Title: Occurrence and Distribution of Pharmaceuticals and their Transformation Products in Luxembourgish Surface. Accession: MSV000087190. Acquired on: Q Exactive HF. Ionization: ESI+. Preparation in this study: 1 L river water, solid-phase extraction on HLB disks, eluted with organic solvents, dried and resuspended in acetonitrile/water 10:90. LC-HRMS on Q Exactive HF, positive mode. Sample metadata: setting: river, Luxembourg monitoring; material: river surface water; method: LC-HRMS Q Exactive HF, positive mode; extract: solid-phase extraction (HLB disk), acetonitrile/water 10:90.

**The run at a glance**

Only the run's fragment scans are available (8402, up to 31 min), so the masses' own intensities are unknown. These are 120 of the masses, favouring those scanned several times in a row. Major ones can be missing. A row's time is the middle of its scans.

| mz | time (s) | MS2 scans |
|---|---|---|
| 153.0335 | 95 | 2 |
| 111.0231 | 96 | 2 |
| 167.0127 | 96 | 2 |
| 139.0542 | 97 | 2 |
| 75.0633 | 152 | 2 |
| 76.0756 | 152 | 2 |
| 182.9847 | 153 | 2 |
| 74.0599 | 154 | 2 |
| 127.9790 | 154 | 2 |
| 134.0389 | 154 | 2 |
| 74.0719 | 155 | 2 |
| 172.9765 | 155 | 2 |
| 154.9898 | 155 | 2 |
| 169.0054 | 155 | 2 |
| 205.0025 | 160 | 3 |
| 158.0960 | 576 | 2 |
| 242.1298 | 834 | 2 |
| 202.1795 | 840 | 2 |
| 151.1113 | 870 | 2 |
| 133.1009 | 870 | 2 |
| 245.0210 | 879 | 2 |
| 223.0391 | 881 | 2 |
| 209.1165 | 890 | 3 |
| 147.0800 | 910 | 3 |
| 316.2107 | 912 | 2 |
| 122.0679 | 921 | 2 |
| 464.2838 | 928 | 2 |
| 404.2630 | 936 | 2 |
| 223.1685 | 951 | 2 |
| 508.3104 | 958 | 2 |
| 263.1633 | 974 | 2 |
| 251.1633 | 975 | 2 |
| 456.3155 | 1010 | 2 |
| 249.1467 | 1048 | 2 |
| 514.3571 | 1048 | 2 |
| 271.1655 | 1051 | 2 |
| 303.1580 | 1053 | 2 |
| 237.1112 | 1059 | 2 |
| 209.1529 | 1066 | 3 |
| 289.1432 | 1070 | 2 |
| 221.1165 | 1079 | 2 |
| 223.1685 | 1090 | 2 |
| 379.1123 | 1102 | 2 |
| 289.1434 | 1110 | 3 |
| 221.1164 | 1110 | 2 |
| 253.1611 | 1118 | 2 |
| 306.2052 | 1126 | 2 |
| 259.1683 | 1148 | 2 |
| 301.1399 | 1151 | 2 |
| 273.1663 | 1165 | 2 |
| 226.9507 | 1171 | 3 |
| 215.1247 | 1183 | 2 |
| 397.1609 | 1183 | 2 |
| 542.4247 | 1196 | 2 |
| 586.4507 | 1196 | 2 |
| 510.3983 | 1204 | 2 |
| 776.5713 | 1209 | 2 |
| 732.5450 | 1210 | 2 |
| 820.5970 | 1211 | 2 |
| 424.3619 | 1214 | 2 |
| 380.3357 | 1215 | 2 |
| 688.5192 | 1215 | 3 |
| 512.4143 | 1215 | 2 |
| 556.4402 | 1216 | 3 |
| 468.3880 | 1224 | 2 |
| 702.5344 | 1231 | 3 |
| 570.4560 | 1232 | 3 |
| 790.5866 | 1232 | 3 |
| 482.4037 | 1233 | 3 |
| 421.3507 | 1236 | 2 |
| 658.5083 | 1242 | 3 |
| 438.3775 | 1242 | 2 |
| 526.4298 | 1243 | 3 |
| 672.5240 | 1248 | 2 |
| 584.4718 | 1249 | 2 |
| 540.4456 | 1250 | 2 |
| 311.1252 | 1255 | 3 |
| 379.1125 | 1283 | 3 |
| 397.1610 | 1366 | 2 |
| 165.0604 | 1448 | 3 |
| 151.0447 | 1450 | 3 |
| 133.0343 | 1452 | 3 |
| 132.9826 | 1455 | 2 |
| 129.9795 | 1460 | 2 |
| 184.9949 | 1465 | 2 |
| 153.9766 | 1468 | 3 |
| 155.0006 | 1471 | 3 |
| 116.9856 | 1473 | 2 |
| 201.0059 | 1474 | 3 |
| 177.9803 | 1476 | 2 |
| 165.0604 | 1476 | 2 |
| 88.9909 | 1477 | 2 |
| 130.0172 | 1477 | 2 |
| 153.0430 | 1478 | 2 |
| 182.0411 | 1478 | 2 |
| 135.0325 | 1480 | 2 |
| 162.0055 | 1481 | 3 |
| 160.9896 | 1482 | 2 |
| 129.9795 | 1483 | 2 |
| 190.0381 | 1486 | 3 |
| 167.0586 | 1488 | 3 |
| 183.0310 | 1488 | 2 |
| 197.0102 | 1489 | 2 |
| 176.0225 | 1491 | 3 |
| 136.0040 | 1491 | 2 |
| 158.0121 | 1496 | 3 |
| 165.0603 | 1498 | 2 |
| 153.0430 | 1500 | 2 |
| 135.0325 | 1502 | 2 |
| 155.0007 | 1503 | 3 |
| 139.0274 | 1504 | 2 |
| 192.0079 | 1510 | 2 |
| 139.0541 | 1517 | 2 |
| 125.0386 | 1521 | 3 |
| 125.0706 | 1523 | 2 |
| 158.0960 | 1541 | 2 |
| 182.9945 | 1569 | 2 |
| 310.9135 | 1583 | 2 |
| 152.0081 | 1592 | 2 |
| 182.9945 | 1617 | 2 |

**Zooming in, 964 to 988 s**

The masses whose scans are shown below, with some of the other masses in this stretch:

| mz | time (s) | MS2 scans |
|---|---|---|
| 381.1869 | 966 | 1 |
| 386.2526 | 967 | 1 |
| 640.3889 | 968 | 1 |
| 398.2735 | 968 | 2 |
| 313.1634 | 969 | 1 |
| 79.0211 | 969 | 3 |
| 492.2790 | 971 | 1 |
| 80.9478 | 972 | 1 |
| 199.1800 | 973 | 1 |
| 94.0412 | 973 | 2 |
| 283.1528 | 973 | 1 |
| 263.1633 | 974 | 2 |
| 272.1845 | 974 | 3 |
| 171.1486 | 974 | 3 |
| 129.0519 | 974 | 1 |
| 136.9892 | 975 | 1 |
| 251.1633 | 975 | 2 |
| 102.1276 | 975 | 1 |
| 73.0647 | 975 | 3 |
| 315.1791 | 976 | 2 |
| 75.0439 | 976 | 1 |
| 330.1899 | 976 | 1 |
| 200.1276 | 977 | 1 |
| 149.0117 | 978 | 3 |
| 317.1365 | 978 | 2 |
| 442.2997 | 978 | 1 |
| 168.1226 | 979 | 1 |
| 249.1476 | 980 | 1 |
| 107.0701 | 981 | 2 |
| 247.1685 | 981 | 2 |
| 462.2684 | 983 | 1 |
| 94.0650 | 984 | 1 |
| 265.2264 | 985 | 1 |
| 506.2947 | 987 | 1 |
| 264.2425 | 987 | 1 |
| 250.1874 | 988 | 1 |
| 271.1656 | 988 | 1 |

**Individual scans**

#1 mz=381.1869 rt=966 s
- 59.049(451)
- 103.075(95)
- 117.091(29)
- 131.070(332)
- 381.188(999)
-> Likely OCCOCCOCCOCCOCCOCCOc1ccccc1 (C18H30O7, [M+Na]+). Estimated probability 0.71. Likely class: Phenol ethers. Another ion of the same compound would help confirm this.
Assigned peaks: 381.188 precursor; 131.070 C6H11O3+; 117.091 C6H13O2+; 103.075 C5H11O2+; 59.049 C3H7O+

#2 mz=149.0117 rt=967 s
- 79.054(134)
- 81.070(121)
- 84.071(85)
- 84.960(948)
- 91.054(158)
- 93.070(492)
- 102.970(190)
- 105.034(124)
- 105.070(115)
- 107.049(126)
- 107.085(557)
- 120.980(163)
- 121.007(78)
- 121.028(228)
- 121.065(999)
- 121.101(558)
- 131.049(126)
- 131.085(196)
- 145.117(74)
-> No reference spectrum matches. Formula: undetermined. Precursor loses C2H4 to 120.980, C2H6O to 102.970.

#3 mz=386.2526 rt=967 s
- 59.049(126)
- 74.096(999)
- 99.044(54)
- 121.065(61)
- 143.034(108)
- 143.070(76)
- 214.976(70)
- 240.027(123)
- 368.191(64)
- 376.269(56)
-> Ion formula probably C20H36NO6+. Estimated probability 0.51.
Assigned peaks: 143.070 C7H11O3+; 143.034 C6H7O4+; 121.065 C8H9O+; 99.044 C5H7O2+; 74.096 C4H12N+; 59.049 C3H7O+

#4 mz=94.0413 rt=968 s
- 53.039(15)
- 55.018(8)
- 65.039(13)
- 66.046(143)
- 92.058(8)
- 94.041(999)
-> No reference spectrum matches. Formula: undetermined. Precursor loses CO to 66.046. Low-mass fragments fit 65.039 C5H5+, 55.018 C3H3O+, 53.039 C4H5+.

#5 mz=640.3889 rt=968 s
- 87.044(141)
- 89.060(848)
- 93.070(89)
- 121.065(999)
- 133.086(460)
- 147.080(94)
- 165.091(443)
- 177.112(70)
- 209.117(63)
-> Likely OCCOCCOCCOCCOCCOCCOCCOCCOCCOCCOCCOCCOc1ccccc1 (C30H54O13, [M+NH4]+). Estimated probability 0.75.
Ranked candidates for C30H54O13 [M+NH4]+: OCCOCCOCCOCCOCCOCCOCCOCCOCCOCCOCCOCCOc1ccccc1 75%; other 25%
Assigned peaks: 209.117 C12H17O3+ (*CCOCCOCCOc1ccccc1); 177.112 C8H17O4+ (*CCOCCOCCOCCO); 165.091 C10H13O2+ (*CCOCCOc1ccccc1); 147.080 C10H11O+; 133.086 C6H13O3+ (*CCOCCOCCO); 121.065 C8H9O+ (*CCOc1ccccc1); 93.070 C7H9+; 89.060 C4H9O2+ (*CCOCCO); 87.044 C4H7O2+

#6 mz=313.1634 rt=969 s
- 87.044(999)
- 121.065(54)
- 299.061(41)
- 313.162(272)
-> Ion formula probably C16H25O6+. Estimated probability 0.67.
Ranked candidates for C16H24O6 [M+H]+: 2-[2-[2-(2-phenoxyethoxy)ethoxy]ethoxy]ethyl acetate, CC(=O)OCCOCCOCCOCCOc1ccccc1 (in silico) 9%; C=C(C)C(=O)OCC(=C)C(C1COC(C)O1)C1COC(C)O1 9%; other 82%
Assigned peaks: 313.162 precursor; 121.065 C8H9O+; 87.044 C4H7O2+

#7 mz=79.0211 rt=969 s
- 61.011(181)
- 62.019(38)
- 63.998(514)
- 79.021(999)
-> C2H6OS, seen as [M+H]+; assigned to Dimethyl sulfoxide, C[S+](C)[O-]. Estimated probability 0.90.
Ranked candidates for C2H6OS [M+H]+: Dimethyl sulfoxide, C[S+](C)[O-] 90%; other 10%
Assigned peaks: 79.021 precursor; 61.011 C2H5S+

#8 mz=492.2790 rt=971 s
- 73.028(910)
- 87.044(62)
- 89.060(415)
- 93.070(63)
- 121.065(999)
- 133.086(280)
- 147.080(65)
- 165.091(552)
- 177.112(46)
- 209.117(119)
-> Ion formula probably C23H42NO10+. Estimated probability 0.83.
Assigned peaks: 209.117 C12H17O3+; 177.112 C8H17O4+; 165.091 C10H13O2+; 147.080 C10H11O+; 133.086 C6H13O3+; 121.065 C8H9O+; 93.070 C7H9+; 89.060 C4H9O2+; 87.044 C4H7O2+; 73.028 C3H5O2+

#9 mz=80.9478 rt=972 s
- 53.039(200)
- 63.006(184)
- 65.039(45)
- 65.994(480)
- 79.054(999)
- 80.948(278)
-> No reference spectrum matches. Formula: undetermined.

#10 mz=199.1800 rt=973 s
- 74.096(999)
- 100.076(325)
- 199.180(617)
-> [M+H]+ of C11H22N2O; a weak lead is 3-cyclohexyl-1,1-diethylurea, CCN(CC)C(=O)NC1CCCCC1 or something close to it. Estimated probability 0.50. Likely class: Organic carbonic acids and derivatives.
Ranked candidates for C11H22N2O [M+H]+: 3-cyclohexyl-1,1-diethylurea, CCN(CC)C(=O)NC1CCCCC1 28%; other 72%
Assigned peaks: 199.180 precursor; 100.076 C5H10NO+; 74.096 C4H12N+

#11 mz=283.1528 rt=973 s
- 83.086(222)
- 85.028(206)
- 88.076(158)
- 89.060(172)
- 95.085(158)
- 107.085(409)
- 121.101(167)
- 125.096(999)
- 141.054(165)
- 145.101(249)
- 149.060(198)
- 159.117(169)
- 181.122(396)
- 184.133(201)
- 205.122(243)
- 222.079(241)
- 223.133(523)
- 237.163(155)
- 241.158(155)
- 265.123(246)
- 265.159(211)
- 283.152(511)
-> C15H23O5+; most likely C15H22O5 as [M+H]+. No structure assigned. Estimated probability 0.92.
Assigned peaks: 283.152 precursor; 223.133 C13H19O3+; 205.122 C13H17O2+; 181.122 C11H17O2+; 159.117 C12H15+; 149.060 C9H9O2+; 145.101 C11H13+; 141.054 C7H9O3+; 125.096 C8H13O+; 121.101 C9H13+; 107.085 C8H11+; 95.085 C7H11+; 89.060 C4H9O2+; 85.028 C4H5O2+; 83.086 C6H11+

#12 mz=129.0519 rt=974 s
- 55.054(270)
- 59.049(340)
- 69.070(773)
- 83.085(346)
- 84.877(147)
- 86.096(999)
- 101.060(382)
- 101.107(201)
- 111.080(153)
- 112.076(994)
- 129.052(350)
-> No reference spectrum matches. Formula: undetermined. Low-mass fragments fit 59.049 C3H7O+.

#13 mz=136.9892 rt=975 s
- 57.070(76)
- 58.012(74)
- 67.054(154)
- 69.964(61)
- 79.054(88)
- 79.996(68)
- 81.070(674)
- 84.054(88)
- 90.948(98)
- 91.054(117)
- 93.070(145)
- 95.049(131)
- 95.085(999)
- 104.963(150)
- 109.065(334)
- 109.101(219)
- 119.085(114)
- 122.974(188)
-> Reads as iron adduct ion (FeC2H9O3+). A better scan would help confirm this. Estimated probability 0.95.

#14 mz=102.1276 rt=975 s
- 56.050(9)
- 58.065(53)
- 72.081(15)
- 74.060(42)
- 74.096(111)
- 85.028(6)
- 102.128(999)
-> Likely Triethylamine, CCN(CC)CC (C6H15N, [M+H]+). Estimated probability 0.76.
Ranked candidates for C6H15N [M+H]+: Triethylamine, CCN(CC)CC 76%; other 24%
Assigned peaks: 102.128 precursor; 74.096 C4H12N+; 72.081 C4H10N+; 58.065 C3H8N+

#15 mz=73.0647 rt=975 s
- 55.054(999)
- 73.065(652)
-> C4H9O+; most likely C4H8O as [M+H]+. No structure assigned. Estimated probability 0.95. Likely class: Organooxygen compounds.
Ranked candidates for C4H8O [M+H]+: Butanone, CCC(C)=O 47%; 2-methylpropanal, CC(C)C=O 11%; other 42%
Assigned peaks: 73.065 precursor; 55.054 C4H7+

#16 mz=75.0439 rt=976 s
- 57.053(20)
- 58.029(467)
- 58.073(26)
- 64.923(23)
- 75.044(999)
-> C3H7O2+; most likely C3H6O2 as [M+H]+. No structure assigned.

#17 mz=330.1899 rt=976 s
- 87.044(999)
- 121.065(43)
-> Ion formula C16H28NO6+; adduct and structure open. Estimated probability 0.90.
Assigned peaks: 121.065 C8H9O+; 87.044 C4H7O2+

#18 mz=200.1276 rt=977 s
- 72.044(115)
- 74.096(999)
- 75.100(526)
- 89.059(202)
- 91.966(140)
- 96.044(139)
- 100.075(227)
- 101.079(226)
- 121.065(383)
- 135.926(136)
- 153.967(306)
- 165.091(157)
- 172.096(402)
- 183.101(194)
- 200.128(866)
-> Ion formula probably C10H18NO3+. Estimated probability 0.89.
Assigned peaks: 200.128 precursor; 183.101 C10H15O3+; 172.096 C8H14NO3+; 165.091 C10H13O2+; 121.065 C8H9O+; 100.075 C5H10NO+; 96.044 C5H6NO+; 89.059 C4H9O2+; 74.096 C4H12N+; 72.044 C3H6NO+

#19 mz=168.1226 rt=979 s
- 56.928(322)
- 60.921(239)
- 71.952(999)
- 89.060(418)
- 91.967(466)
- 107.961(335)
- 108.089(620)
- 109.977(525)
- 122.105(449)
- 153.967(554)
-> Likely inorganic or metal-containing ion. A better scan would help confirm this. Estimated probability 0.78.

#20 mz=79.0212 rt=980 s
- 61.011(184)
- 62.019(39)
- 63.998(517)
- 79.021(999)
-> C2H6OS, seen as [M+H]+; assigned to Dimethyl sulfoxide, C[S+](C)[O-]. Estimated probability 0.90.
Ranked candidates for C2H6OS [M+H]+: Dimethyl sulfoxide, C[S+](C)[O-] 90%; other 10%
Assigned peaks: 79.021 precursor; 61.011 C2H5S+

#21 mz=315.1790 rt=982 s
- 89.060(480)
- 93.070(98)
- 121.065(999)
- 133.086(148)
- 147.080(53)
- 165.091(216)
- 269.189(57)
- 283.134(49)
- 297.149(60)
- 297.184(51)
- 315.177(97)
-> [M+H]+ of C16H26O6; a weak lead is 2-[2-[2-[2-(2-phenoxyethoxy)ethoxy]ethoxy]ethoxy]ethanol, OCCOCCOCCOCCOCCOc1ccccc1 or something close to it. Estimated probability 0.52. Likely class: Phenol ethers.
Ranked candidates for C16H26O6 [M+H]+: 2-[2-[2-[2-(2-phenoxyethoxy)ethoxy]ethoxy]ethoxy]ethanol, OCCOCCOCCOCCOCCOc1ccccc1 41%; other 59%
Assigned peaks: 315.177 precursor; 165.091 C10H13O2+; 147.080 C10H11O+; 133.086 C6H13O3+; 121.065 C8H9O+; 93.070 C7H9+; 89.060 C4H9O2+

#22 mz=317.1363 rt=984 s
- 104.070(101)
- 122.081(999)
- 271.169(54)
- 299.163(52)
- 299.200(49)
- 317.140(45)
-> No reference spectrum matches. Ranked ion formulas (unconfirmed): C12H22N4O4P+ 0.67. Top candidate: [M+H]+ of C12H21N4O4P. Low-mass fragments fit 122.081 C4H12NO3+, 104.070 C4H10NO2+.

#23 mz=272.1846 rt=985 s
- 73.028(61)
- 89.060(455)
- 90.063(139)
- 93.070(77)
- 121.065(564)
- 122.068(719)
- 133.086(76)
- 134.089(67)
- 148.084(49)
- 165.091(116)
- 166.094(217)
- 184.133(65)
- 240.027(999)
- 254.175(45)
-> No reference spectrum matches. Formula: undetermined. Low-mass fragments fit 133.086 C6H13O3+, 93.070 C7H9+, 89.060 C4H9O2+, 73.028 C3H5O2+. Commonly read as 89.060 (polyethylene glycol unit), though other structures fit.

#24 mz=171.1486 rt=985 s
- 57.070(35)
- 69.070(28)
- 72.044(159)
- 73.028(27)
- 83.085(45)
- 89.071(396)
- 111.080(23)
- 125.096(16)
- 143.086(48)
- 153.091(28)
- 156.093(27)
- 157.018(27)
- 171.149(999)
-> C9H19N2O+; most likely C9H18N2O as [M+H]+. No structure assigned. A better scan would help confirm this. Estimated probability 0.91.
Ranked candidates for C9H18N2O [M+H]+: 3-Cyclohexyl-1,1-dimethylurea, CN(C)C(=O)NC1CCCCC1 29%; other 71%
Assigned peaks: 171.149 precursor; 125.096 C8H13O+; 111.080 C7H11O+; 89.071 C3H9N2O+; 83.085 C6H11+; 72.044 C3H6NO+; 69.070 C5H9+; 57.070 C4H9+

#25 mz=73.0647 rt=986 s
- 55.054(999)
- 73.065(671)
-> C4H9O+; most likely C4H8O as [M+H]+. No structure assigned. Estimated probability 0.95.
Ranked candidates for C4H8O [M+H]+: Butanone, CCC(C)=O 47%; 2-methylpropanal, CC(C)C=O 11%; other 42%
Assigned peaks: 73.065 precursor; 55.054 C4H7+

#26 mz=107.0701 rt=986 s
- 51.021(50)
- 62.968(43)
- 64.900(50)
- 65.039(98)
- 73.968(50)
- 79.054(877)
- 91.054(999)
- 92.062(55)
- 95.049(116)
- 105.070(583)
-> Ion formula probably C4H11O3+. This spectrum alone may not be enough to confirm it.

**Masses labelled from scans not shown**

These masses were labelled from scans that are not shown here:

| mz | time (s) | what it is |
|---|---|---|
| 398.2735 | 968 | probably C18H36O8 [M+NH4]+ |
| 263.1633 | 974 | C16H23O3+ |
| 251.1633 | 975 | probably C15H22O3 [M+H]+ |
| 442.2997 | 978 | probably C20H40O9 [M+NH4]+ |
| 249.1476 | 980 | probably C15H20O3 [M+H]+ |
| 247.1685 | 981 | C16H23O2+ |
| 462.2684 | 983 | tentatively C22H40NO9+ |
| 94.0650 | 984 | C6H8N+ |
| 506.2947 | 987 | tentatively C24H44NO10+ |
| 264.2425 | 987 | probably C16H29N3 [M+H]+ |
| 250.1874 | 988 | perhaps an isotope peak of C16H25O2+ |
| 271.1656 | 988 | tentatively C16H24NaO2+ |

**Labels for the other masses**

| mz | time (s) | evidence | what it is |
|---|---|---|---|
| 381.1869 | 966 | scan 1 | likely OCCOCCOCCOCCOCCOCCOc1ccccc1, C18H30O7 [M+Na]+, usually a lab contaminant |
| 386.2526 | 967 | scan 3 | tentatively C20H36NO6+ |
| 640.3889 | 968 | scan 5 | likely OCCOCCOCCOCCOCCOCCOCCOCCOCCOCCOCCOCCOc1ccccc1, C30H54O13 [M+NH4]+, usually a lab contaminant |
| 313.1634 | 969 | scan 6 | tentatively C16H25O6+ |
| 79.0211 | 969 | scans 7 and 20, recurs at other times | Dimethyl sulfoxide, C2H6OS [M+H]+, usually a lab contaminant (perhaps background, or a peak's tail) |
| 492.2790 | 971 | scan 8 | tentatively C23H42NO10+, in a PEG-type series, so probably a contaminant |
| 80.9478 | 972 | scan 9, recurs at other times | no label (perhaps background, or a peak's tail) |
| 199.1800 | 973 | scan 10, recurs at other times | tentatively 3-cyclohexyl-1,1-diethylurea or an isomer, C11H22N2O [M+H]+ (perhaps background, or a peak's tail) |
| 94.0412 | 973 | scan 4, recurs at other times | no label (perhaps background, or a peak's tail) |
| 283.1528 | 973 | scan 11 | probably C15H22O5 [M+H]+ |
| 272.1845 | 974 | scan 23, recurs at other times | no label (perhaps background, or a peak's tail) |
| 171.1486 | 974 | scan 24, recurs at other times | probably C9H18N2O [M+H]+ (perhaps background, or a peak's tail) |
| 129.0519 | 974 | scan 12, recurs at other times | no label (perhaps background, or a peak's tail) |
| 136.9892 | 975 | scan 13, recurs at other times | probably an iron adduct ion (perhaps background, or a peak's tail) |
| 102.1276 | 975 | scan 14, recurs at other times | likely Triethylamine, C6H15N [M+H]+, usually a lab contaminant (perhaps background, or a peak's tail) |
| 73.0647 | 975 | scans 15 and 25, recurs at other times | probably C4H8O [M+H]+ (perhaps background, or a peak's tail) |
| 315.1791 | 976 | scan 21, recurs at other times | tentatively 2-[2-[2-[2-(2-phenoxyethoxy)ethoxy]ethoxy]ethoxy]ethanol or an isomer, C16H26O6 [M+H]+, usually a lab contaminant (perhaps background, or a peak's tail) |
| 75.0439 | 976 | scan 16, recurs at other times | probably C3H6O2 [M+H]+ (perhaps background, or a peak's tail) |
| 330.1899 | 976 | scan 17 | C16H28NO6+ |
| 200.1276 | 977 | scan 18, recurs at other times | tentatively C10H18NO3+ (perhaps background, or a peak's tail) |
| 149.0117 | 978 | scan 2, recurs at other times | no label (perhaps background, or a peak's tail) |
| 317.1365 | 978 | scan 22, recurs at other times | no label (perhaps background, or a peak's tail) |
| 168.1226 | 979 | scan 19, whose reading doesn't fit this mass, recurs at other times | no label (perhaps background, or a peak's tail) |
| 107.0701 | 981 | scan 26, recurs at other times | tentatively C4H11O3+ (perhaps background, or a peak's tail) |
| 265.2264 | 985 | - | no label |